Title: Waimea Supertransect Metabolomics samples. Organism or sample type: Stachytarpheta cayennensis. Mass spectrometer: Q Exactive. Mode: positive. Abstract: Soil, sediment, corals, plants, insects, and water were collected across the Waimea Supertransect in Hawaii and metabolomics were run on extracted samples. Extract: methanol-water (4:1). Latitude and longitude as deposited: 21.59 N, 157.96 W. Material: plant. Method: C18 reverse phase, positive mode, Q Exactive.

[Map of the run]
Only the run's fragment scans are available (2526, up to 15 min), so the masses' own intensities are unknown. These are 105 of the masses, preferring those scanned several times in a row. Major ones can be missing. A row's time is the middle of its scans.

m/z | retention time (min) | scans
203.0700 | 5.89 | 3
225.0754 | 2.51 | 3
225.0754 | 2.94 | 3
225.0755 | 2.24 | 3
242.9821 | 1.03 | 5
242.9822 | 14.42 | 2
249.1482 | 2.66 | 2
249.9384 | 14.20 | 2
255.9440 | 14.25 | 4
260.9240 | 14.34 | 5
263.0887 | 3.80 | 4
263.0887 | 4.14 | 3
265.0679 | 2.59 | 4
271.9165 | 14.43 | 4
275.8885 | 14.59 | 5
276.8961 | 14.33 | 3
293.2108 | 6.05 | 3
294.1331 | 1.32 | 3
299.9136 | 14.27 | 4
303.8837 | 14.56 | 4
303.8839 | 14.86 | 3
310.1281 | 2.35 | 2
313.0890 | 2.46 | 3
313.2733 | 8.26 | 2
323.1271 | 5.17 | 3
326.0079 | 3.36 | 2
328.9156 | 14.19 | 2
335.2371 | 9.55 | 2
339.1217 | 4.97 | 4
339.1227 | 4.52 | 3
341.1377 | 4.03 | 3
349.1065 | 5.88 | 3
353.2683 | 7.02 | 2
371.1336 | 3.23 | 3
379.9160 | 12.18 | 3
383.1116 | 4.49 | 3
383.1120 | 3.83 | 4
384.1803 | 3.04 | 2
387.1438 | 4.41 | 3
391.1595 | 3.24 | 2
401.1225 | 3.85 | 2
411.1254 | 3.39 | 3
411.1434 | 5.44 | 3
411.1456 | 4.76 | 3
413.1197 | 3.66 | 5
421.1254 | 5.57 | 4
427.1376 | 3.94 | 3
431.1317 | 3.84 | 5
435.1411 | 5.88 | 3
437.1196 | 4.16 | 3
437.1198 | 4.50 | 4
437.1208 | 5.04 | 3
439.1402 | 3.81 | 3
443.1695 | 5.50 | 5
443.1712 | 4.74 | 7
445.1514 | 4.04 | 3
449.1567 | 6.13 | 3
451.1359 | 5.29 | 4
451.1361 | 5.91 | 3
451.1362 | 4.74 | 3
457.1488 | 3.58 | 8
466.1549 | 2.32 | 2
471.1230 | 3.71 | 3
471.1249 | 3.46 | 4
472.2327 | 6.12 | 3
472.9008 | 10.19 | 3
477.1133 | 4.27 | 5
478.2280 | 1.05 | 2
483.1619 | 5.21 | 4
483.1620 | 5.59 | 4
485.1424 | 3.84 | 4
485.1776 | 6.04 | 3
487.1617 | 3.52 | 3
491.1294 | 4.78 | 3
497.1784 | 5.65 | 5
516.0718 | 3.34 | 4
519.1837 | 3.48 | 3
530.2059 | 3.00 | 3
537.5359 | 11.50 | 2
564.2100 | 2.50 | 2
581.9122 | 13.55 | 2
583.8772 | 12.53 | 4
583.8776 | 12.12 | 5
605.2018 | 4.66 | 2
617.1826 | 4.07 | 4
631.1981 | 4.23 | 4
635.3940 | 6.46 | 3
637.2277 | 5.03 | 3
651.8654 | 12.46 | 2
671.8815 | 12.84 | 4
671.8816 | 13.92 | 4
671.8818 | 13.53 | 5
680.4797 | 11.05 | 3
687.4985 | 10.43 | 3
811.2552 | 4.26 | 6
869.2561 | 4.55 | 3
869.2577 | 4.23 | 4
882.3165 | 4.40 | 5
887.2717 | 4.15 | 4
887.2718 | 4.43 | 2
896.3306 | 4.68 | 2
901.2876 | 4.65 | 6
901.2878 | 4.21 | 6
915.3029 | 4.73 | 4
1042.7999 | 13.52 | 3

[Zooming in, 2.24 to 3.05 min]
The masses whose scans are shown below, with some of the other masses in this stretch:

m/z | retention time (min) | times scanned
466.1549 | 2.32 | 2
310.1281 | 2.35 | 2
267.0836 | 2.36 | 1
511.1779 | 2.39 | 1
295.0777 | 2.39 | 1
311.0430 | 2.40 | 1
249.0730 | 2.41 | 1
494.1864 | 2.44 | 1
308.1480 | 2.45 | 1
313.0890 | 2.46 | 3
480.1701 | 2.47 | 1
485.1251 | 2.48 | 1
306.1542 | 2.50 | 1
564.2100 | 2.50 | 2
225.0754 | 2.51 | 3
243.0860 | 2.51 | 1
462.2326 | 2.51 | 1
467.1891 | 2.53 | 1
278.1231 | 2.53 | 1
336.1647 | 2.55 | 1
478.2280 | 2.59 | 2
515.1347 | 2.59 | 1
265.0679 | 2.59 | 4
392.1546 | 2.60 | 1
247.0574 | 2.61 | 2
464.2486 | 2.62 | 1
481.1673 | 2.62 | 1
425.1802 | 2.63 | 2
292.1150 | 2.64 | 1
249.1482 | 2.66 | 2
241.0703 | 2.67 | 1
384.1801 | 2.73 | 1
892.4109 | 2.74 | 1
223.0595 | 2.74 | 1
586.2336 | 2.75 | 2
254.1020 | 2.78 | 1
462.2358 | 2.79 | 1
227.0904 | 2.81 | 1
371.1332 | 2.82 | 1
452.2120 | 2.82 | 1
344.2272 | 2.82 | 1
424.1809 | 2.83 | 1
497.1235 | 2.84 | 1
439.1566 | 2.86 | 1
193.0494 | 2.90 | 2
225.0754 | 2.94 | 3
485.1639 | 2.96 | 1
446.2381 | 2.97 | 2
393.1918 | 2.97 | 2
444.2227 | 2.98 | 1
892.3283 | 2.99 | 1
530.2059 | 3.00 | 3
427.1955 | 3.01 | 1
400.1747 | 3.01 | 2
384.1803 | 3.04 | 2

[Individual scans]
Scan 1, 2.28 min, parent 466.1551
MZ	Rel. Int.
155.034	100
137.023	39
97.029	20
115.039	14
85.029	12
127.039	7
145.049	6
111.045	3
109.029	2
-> Ion formula C18H28NO13+; adduct and structure open. Estimated probability 1.00.
Peak formulas, by exact mass: 155.034 C7H7O4+; 145.049 C6H9O4+; 137.023 C7H5O3+; 127.039 C6H7O3+; 115.039 C5H7O3+; 97.029 C5H5O2+; 85.029 C4H5O2+

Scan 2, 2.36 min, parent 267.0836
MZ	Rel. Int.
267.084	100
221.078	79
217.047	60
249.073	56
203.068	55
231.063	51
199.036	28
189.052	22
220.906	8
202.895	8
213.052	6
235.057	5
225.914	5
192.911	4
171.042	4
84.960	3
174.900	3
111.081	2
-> Ion formula C11H16NaO6+; adduct and structure open. Another ion of the same compound would help confirm this. Estimated probability 0.96.
Peak formulas, by exact mass: 267.084 precursor; 249.073 C11H14NaO5+ (H2O lost); 221.078 C10H14NaO4+ (CH2O2 lost); 203.068 C10H12NaO3+ (CH2O2 + H2O lost); 189.052 C9H10NaO3+ (C2H6O3 lost)

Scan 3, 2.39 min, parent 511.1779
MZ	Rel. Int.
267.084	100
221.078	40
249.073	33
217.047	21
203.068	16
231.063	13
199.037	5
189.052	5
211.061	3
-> Ion formula C22H32NaO12+; adduct and structure open. Estimated probability 0.97.
Peak formulas, by exact mass: 267.084 C11H16NaO6+; 249.073 C11H14NaO5+; 231.063 C11H12NaO4+; 221.078 C10H14NaO4+; 217.047 C10H10NaO4+; 203.068 C10H12NaO3+; 199.037 C10H8NaO3+; 189.052 C9H10NaO3+

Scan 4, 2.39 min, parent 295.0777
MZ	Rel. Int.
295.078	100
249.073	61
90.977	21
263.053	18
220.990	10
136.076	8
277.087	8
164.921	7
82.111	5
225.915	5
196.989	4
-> Losses from the precursor: CH4O to 263.053, CH2O2 to 249.073.

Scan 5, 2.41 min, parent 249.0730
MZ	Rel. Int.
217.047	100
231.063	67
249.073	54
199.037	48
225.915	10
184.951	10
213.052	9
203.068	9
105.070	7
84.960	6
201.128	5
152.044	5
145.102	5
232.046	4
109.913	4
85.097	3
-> Likely formula C11H14O5 ([M+Na]+, ion C11H14NaO5+). Estimated probability 0.98. Likely class: Prenol lipids.
Peak formulas, by exact mass: 249.073 precursor; 231.063 C11H12NaO4+ (H2O lost); 217.047 C10H10NaO4+ (CH4O lost); 203.068 C10H12NaO3+ (CH2O2 lost); 105.070 C8H9+ (C3H5NaO5 lost)
Possible structures for C11H14O5 [M+Na]+ (probability): Genipin, COC(=O)C1=COC(O)C2C(CO)=CCC12 (0.37); other (0.63)

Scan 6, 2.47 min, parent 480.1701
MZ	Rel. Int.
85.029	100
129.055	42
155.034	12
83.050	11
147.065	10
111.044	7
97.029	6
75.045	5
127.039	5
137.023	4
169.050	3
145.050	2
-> Likely formula C19H26O13 ([M+NH4]+, ion C19H30NO13+). Estimated probability 1.00. Likely class: Organooxygen compounds.
Peak formulas, by exact mass: 155.034 C7H7O4+; 147.065 C6H11O4+; 137.023 C7H5O3+; 129.055 C6H9O3+; 127.039 C6H7O3+; 111.044 C6H7O2+; 97.029 C5H5O2+; 85.029 C4H5O2+; 83.050 C5H7O+; 75.045 C3H7O2+

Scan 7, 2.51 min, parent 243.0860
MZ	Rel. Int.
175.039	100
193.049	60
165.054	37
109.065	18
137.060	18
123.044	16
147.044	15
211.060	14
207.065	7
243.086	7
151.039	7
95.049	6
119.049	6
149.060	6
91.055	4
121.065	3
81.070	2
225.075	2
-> Ion formula C11H15O6+; adduct and structure open. Estimated probability 1.00.
Peak formulas, by exact mass: 243.086 precursor; 211.060 C10H11O5+ (CH4O lost); 207.065 C11H11O4+ (2 H2O lost); 193.049 C10H9O4+; 175.039 C10H7O3+; 165.054 C9H9O3+ (C2H6O3 lost); 151.039 C8H7O3+ (C3H8O3 lost); 149.060 C9H9O2+ (C2H6O4 lost); 147.044 C9H7O2+; 137.060 C8H9O2+ (C3H6O4 lost); 123.044 C7H7O2+ (C4H8O4 lost); 119.049 C8H7O+ (C3H8O5 lost); 109.065 C7H9O+ (C4H6O5 lost); 95.049 C6H7O+ (C5H8O5 lost); 91.055 C7H7+ (C4H8O6 lost)

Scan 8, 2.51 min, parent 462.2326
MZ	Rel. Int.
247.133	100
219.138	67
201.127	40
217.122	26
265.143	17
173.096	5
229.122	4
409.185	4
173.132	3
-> Likely formula C21H32O10 ([M+NH4]+, ion C21H36NO10+). Estimated probability 0.99.
Peak formulas, by exact mass: 265.143 C15H21O4+ (C6H15NO6 lost); 247.133 C15H19O3+; 229.122 C15H17O2+; 219.138 C14H19O2+; 217.122 C14H17O2+; 201.127 C14H17O+; 173.096 C12H13O+

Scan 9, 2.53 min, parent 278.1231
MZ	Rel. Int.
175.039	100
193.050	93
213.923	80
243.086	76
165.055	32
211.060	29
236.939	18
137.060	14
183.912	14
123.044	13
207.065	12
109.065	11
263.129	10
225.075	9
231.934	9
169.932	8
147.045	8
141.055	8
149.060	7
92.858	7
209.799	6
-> Likely formula C11H16O7 ([M+NH4]+, ion C11H20NO7+). Estimated probability 0.99.
Peak formulas, by exact mass: 243.086 C11H15O6+ (H2O + NH3 lost); 225.075 C11H13O5+ (2 H2O + NH3 lost); 211.060 C10H11O5+; 207.065 C11H11O4+; 193.050 C10H9O4+; 175.039 C10H7O3+; 165.055 C9H9O3+; 149.060 C9H9O2+; 147.045 C9H7O2+; 141.055 C7H9O3+ (C4H11NO4 lost); 137.060 C8H9O2+; 123.044 C7H7O2+; 109.065 C7H9O+ (C4H11NO6 lost)
Possible structures for C11H16O7 [M+NH4]+ (probability): COC(=O)C1=COC(O)C2C1C(O)C(O)C2(C)O (0.10); COC(=O)C1C(O)OC2(O)OCC3C(O)CC1C32 (0.05); other (0.85)

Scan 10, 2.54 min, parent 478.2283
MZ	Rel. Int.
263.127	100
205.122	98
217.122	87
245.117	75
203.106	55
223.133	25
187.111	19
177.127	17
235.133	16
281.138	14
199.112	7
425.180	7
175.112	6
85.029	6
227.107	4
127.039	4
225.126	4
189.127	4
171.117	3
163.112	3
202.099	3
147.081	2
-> Likely formula C21H32O11 ([M+NH4]+, ion C21H36NO11+). Estimated probability 0.94.
Peak formulas, by exact mass: 281.138 C15H21O5+ (C6H15NO6 lost); 245.117 C15H17O3+; 235.133 C14H19O3+; 227.107 C15H15O2+; 223.133 C13H19O3+; 217.122 C14H17O2+; 205.122 C13H17O2+; 203.106 C13H15O2+; 199.112 C14H15O+; 187.111 C13H15O+; 177.127 C12H17O+; 175.112 C12H15O+; 85.029 C4H5O2+

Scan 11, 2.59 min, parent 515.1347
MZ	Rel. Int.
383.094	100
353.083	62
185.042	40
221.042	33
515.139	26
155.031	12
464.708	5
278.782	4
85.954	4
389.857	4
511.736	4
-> Losses from the precursor: C5H8O4 to 383.094, C6H10O5 to 353.083.

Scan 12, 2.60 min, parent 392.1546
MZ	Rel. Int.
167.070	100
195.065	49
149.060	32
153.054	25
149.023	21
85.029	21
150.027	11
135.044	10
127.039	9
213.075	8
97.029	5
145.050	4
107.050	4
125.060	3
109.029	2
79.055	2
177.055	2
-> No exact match. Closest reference: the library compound, COc1c(CCC(=O)O)cccc1OC1OC(CO)C(O)C(O)C1O ([M+NH4]+ 376.1602), shifted by +15.9949 (+O). Ion C16H26NO10+, neutral C16H22O10. Treat the relationship as a lead only.
Peak formulas, by exact mass: 213.075 C10H13O5+ (C6H13NO5 lost); 195.065 C10H11O4+ (C6H15NO6 lost); 177.055 C10H9O3+; 167.070 C9H11O3+; 153.054 C8H9O3+; 149.060 C9H9O2+; 145.050 C6H9O4+; 135.044 C8H7O2+; 127.039 C6H7O3+; 125.060 C7H9O2+; 109.029 C6H5O2+; 107.050 C7H7O+; 97.029 C5H5O2+; 85.029 C4H5O2+

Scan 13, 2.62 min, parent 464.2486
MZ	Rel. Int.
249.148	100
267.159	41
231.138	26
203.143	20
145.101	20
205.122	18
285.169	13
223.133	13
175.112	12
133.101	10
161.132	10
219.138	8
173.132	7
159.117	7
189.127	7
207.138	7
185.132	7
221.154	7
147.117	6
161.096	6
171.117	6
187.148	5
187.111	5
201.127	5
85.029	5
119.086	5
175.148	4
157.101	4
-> Likely formula C21H34O10 ([M+NH4]+, ion C21H38NO10+). Estimated probability 0.99.
Peak formulas, by exact mass: 285.169 C15H25O5+ (C6H13NO5 lost); 267.159 C15H23O4+ (C6H15NO6 lost); 249.148 C15H21O3+; 231.138 C15H19O2+; 223.133 C13H19O3+; 221.154 C14H21O2+; 219.138 C14H19O2+; 207.138 C13H19O2+; 205.122 C13H17O2+; 203.143 C14H19O+; 201.127 C14H17O+; 189.127 C13H17O+; 187.148 C14H19+; 187.111 C13H15O+; 185.132 C14H17+; 175.112 C12H15O+; 173.132 C13H17+; 171.117 C13H15+; 161.132 C12H17+; 161.096 C11H13O+; 159.117 C12H15+; 147.117 C11H15+; 145.101 C11H13+; 133.101 C10H13+; 119.086 C9H11+; 85.029 C4H5O2+
Possible structures for C21H34O10 [M+NH4]+ (probability): CC(=O)C1CC(C(C)(C)OC2OC(CO)C(O)C(O)C2O)CCC2(CO)OC(=O)CC12 (0.10); other (0.90)

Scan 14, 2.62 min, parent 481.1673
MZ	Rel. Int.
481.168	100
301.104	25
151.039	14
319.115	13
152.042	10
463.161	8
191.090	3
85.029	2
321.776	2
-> Likely formula C21H30O11 ([M+Na]+, ion C21H30NaO11+). Estimated probability 0.97.
Peak formulas, by exact mass: 481.168 precursor; 319.115 C15H20NaO6+ (C6H10O5 lost); 301.104 C15H18NaO5+ (C6H12O6 lost); 151.039 C8H7O3+; 85.029 C4H5O2+

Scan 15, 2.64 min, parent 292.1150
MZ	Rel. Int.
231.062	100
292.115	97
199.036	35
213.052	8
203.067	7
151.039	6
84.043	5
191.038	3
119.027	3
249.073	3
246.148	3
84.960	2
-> Best ion formula, uncertain: C13H19NNaO5+. Estimated probability 0.66.
Peak formulas, by exact mass: 292.115 precursor; 231.062 C11H12NaO4+ (C2H7NO lost); 203.067 C10H12NaO3+ (C3H7NO2 lost); 151.039 C8H7O3+ (C5H12NNaO2 lost); 84.043 C2H7NNaO+

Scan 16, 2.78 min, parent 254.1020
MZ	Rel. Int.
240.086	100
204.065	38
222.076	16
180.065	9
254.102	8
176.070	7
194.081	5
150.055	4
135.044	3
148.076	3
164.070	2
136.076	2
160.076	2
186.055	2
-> Likely formula C12H15NO5 ([M+H]+, ion C12H16NO5+). Estimated probability 0.82.
Peak formulas, by exact mass: 254.102 precursor; 240.086 C11H14NO5+ (CH2 lost); 222.076 C11H12NO4+ (CH4O lost); 204.065 C11H10NO3+; 194.081 C10H12NO3+ (C2H4O2 lost); 180.065 C9H10NO3+ (C3H6O2 lost); 176.070 C10H10NO2+ (C2H6O3 lost); 150.055 C8H8NO2+ (C4H8O3 lost)

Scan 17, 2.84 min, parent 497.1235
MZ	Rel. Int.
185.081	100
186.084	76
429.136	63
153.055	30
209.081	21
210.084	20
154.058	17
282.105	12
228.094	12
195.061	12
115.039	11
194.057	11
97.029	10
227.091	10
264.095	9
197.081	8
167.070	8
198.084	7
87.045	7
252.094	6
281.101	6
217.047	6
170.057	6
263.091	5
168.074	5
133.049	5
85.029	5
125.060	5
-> Low-mass fragments fit 153.055 C8H9O3+, 115.039 C5H7O3+, 97.029 C5H5O2+, 87.045 C4H7O2+.

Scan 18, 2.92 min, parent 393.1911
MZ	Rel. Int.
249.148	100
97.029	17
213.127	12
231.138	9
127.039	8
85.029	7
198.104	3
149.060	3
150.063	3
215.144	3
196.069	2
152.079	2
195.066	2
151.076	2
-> Best ion formula, uncertain: C21H29O7+. Estimated probability 0.66.
Peak formulas, by exact mass: 249.148 C15H21O3+ (C6H8O4 lost); 231.138 C15H19O2+ (C6H10O5 lost); 213.127 C15H17O+ (C6H12O6 lost); 127.039 C6H7O3+; 97.029 C5H5O2+; 85.029 C4H5O2+
Possible structures for C21H30O8 [M+H-H2O]+ (probability): Pteroside D, Cc1cc2c(c(C)c1CCOC1OC(CO)C(O)C(O)C1O)C(=O)C(C)(C)C2O (0.06); Pteroside A, Cc1cc2c(c(C)c1CCOC1OC(CO)C(O)C(O)C1O)C(=O)C(C)(CO)C2 (0.04); Onitin 2'-O-glucoside, Cc1c(O)c2c(c(C)c1CCOC1OC(CO)C(O)C(O)C1O)C(=O)C(C)(C)C2 (0.03); other (0.87)

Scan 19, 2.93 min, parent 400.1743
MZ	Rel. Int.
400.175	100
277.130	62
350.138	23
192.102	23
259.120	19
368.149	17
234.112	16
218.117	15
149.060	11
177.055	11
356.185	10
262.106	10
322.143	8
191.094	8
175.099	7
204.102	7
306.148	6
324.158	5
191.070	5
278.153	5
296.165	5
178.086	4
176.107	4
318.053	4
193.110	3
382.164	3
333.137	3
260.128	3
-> Best ion formula, uncertain: C22H26NO6+. Estimated probability 0.87.
Peak formulas, by exact mass: 400.175 precursor; 368.149 C21H22NO5+ (CH4O lost); 356.185 C21H26NO4+ (CO2 lost); 350.138 C21H20NO4+; 296.165 C19H22NO2+ (C3H4O4 lost); 278.153 C19H20NO+ (C3H6O5 lost); 277.130 C15H19NO4+•; 260.128 C15H18NO3+ (C7H8O3 lost); 259.120 C15H17NO3+•; 234.112 C13H16NO3+ (C9H10O3 lost); 218.117 C13H16NO2+ (C9H10O4 lost); 204.102 C12H14NO2+ (C10H12O4 lost); 192.102 C11H14NO2+; 191.094 C11H13NO2+•; 191.070 C11H11O3+; 178.086 C10H12NO2+; 177.055 C10H9O3+; 176.107 C11H14NO+; 175.099 C11H13NO+•; 149.060 C9H9O2+

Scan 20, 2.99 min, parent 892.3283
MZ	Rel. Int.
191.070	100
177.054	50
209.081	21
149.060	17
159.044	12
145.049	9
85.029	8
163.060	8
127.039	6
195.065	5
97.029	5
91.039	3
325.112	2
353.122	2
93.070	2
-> Likely formula C35H54O25 ([M+NH4]+, ion C35H58NO25+). Estimated probability 0.73.
Peak formulas, by exact mass: 209.081 C11H13O4+; 195.065 C10H11O4+; 191.070 C11H11O3+; 177.054 C10H9O3+; 163.060 C6H11O5+; 159.044 C10H7O2+; 149.060 C9H9O2+; 145.049 C6H9O4+; 127.039 C6H7O3+; 97.029 C5H5O2+; 85.029 C4H5O2+

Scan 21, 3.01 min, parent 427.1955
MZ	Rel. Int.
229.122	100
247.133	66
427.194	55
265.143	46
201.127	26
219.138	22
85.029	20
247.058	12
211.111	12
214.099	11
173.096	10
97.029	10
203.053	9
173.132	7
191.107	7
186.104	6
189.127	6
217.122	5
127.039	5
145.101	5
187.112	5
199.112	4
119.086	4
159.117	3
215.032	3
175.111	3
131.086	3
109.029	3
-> Losses from the precursor: C6H10O5 to 265.143, C6H12O6 to 247.133. Tentative formulas, best first: C21H31O9+ 0.84. The first would be C21H30O9 as [M+H]+. If C21H31O9+: assigned ions: 265.143 C15H21O4+, 247.133 C15H19O3+, 229.122 C15H17O2+, 219.138 C14H19O2+, 217.122 C14H17O2+, 211.111 C15H15O+, 201.127 C14H17O+, 199.112 C14H15O+, 191.107 C12H15O2+, 189.127 C13H17O+, 187.112 C13H15O+, 173.132 C13H17+, 173.096 C12H13O+, 145.101 C11H13+, 127.039 C6H7O3+, 97.029 C5H5O2+, 85.029 C4H5O2+.

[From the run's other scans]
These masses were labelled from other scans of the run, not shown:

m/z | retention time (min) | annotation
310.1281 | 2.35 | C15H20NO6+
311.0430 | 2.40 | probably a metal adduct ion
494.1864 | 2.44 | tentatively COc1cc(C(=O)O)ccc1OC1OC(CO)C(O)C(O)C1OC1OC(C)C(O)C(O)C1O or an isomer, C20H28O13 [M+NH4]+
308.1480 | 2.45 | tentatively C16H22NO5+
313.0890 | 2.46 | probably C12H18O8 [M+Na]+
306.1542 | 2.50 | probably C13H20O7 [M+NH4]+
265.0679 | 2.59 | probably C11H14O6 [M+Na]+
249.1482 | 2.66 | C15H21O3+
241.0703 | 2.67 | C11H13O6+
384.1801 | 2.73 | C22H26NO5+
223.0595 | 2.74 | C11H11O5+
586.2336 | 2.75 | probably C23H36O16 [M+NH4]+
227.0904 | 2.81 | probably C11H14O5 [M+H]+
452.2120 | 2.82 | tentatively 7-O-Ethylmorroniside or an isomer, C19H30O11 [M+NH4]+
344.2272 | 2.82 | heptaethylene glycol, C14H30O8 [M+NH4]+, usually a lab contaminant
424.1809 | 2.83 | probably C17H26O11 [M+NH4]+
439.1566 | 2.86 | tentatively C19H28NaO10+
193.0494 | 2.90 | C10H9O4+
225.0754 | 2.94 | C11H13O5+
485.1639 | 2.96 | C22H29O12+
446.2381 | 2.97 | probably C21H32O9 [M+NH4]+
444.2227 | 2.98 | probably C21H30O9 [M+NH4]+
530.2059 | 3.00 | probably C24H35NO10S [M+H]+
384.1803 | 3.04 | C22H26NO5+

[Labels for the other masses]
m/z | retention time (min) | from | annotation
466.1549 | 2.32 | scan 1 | C18H28NO13+
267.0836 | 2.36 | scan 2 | probably C11H16NaO6+
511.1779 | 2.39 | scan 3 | C22H32NaO12+
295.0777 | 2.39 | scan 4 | unknown
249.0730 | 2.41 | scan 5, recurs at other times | probably C11H14O5 [M+Na]+ (perhaps background, or a peak's tail)
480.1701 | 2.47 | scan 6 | probably C19H26O13 [M+NH4]+
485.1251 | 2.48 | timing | probably [M+Na]+ of the molecule that gives 480.1701 (C19H26O13)
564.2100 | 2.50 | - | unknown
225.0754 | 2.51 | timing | probably [M+H-2H2O]+ of the molecule that gives 278.1231 (C11H16O7)
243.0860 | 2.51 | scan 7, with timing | probably [M+H-H2O]+ of the molecule that gives 278.1231 (C11H16O7)
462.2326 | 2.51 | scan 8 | probably C21H32O10 [M+NH4]+
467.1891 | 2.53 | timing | probably [M+Na]+ of the molecule that gives 462.2326 (C21H32O10)
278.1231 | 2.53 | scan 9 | probably C11H16O7 [M+NH4]+
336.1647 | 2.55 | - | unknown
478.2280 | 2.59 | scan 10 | probably C21H32O11 [M+NH4]+
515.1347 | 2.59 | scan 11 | unknown
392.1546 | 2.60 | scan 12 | probably C16H22O10 [M+NH4]+
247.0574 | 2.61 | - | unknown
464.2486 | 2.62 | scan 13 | probably C21H34O10 [M+NH4]+
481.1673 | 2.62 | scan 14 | probably C21H30O11 [M+Na]+
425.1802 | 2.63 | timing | probably [M+H-2H2O]+ of the molecule that gives 478.2280 (C21H32O11)
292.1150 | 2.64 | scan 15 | tentatively C13H19NNaO5+
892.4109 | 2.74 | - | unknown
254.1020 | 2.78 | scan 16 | probably C12H15NO5 [M+H]+
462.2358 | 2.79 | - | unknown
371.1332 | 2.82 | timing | probably [M+H-2H2O]+ of the molecule that gives 424.1809 (C17H26O11)
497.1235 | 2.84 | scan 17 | unknown
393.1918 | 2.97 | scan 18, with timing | probably [M+H-2H2O]+ of the molecule that gives 446.2381 (C21H32O9)
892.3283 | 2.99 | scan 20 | probably C35H54O25 [M+NH4]+
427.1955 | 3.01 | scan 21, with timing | probably [M+H]+ of the molecule that gives 444.2227 (C21H30O9)
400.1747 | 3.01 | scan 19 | tentatively C22H26NO6+

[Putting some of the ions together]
- At 2.47 min, 2 masses probably come from one molecule, C19H26O13: 480.1701 [M+NH4]+ and 485.1251 [M+Na]+.
- At 2.51 min, 2 masses probably come from one molecule, C21H32O10: 462.2326 [M+NH4]+ and 467.1891 [M+Na]+.
- At 2.53 min, 3 masses probably come from one molecule, C11H16O7: 278.1231 [M+NH4]+, 243.0860 [M+H-H2O]+ and 225.0754 [M+H-2H2O]+.
- At 2.59 min, 2 masses probably come from one molecule, C21H32O11: 478.2280 [M+NH4]+ and 425.1802 [M+H-2H2O]+.
- At 2.83 min, 2 masses probably come from one molecule, C17H26O11: 424.1809 [M+NH4]+ and 371.1332 [M+H-2H2O]+.
- At 2.97 min, 2 masses probably come from one molecule, C21H32O9: 446.2381 [M+NH4]+ and 393.1918 [M+H-2H2O]+.
- At 2.98 min, 2 masses probably come from one molecule, C21H30O9: 444.2227 [M+NH4]+ and 427.1955 [M+H]+.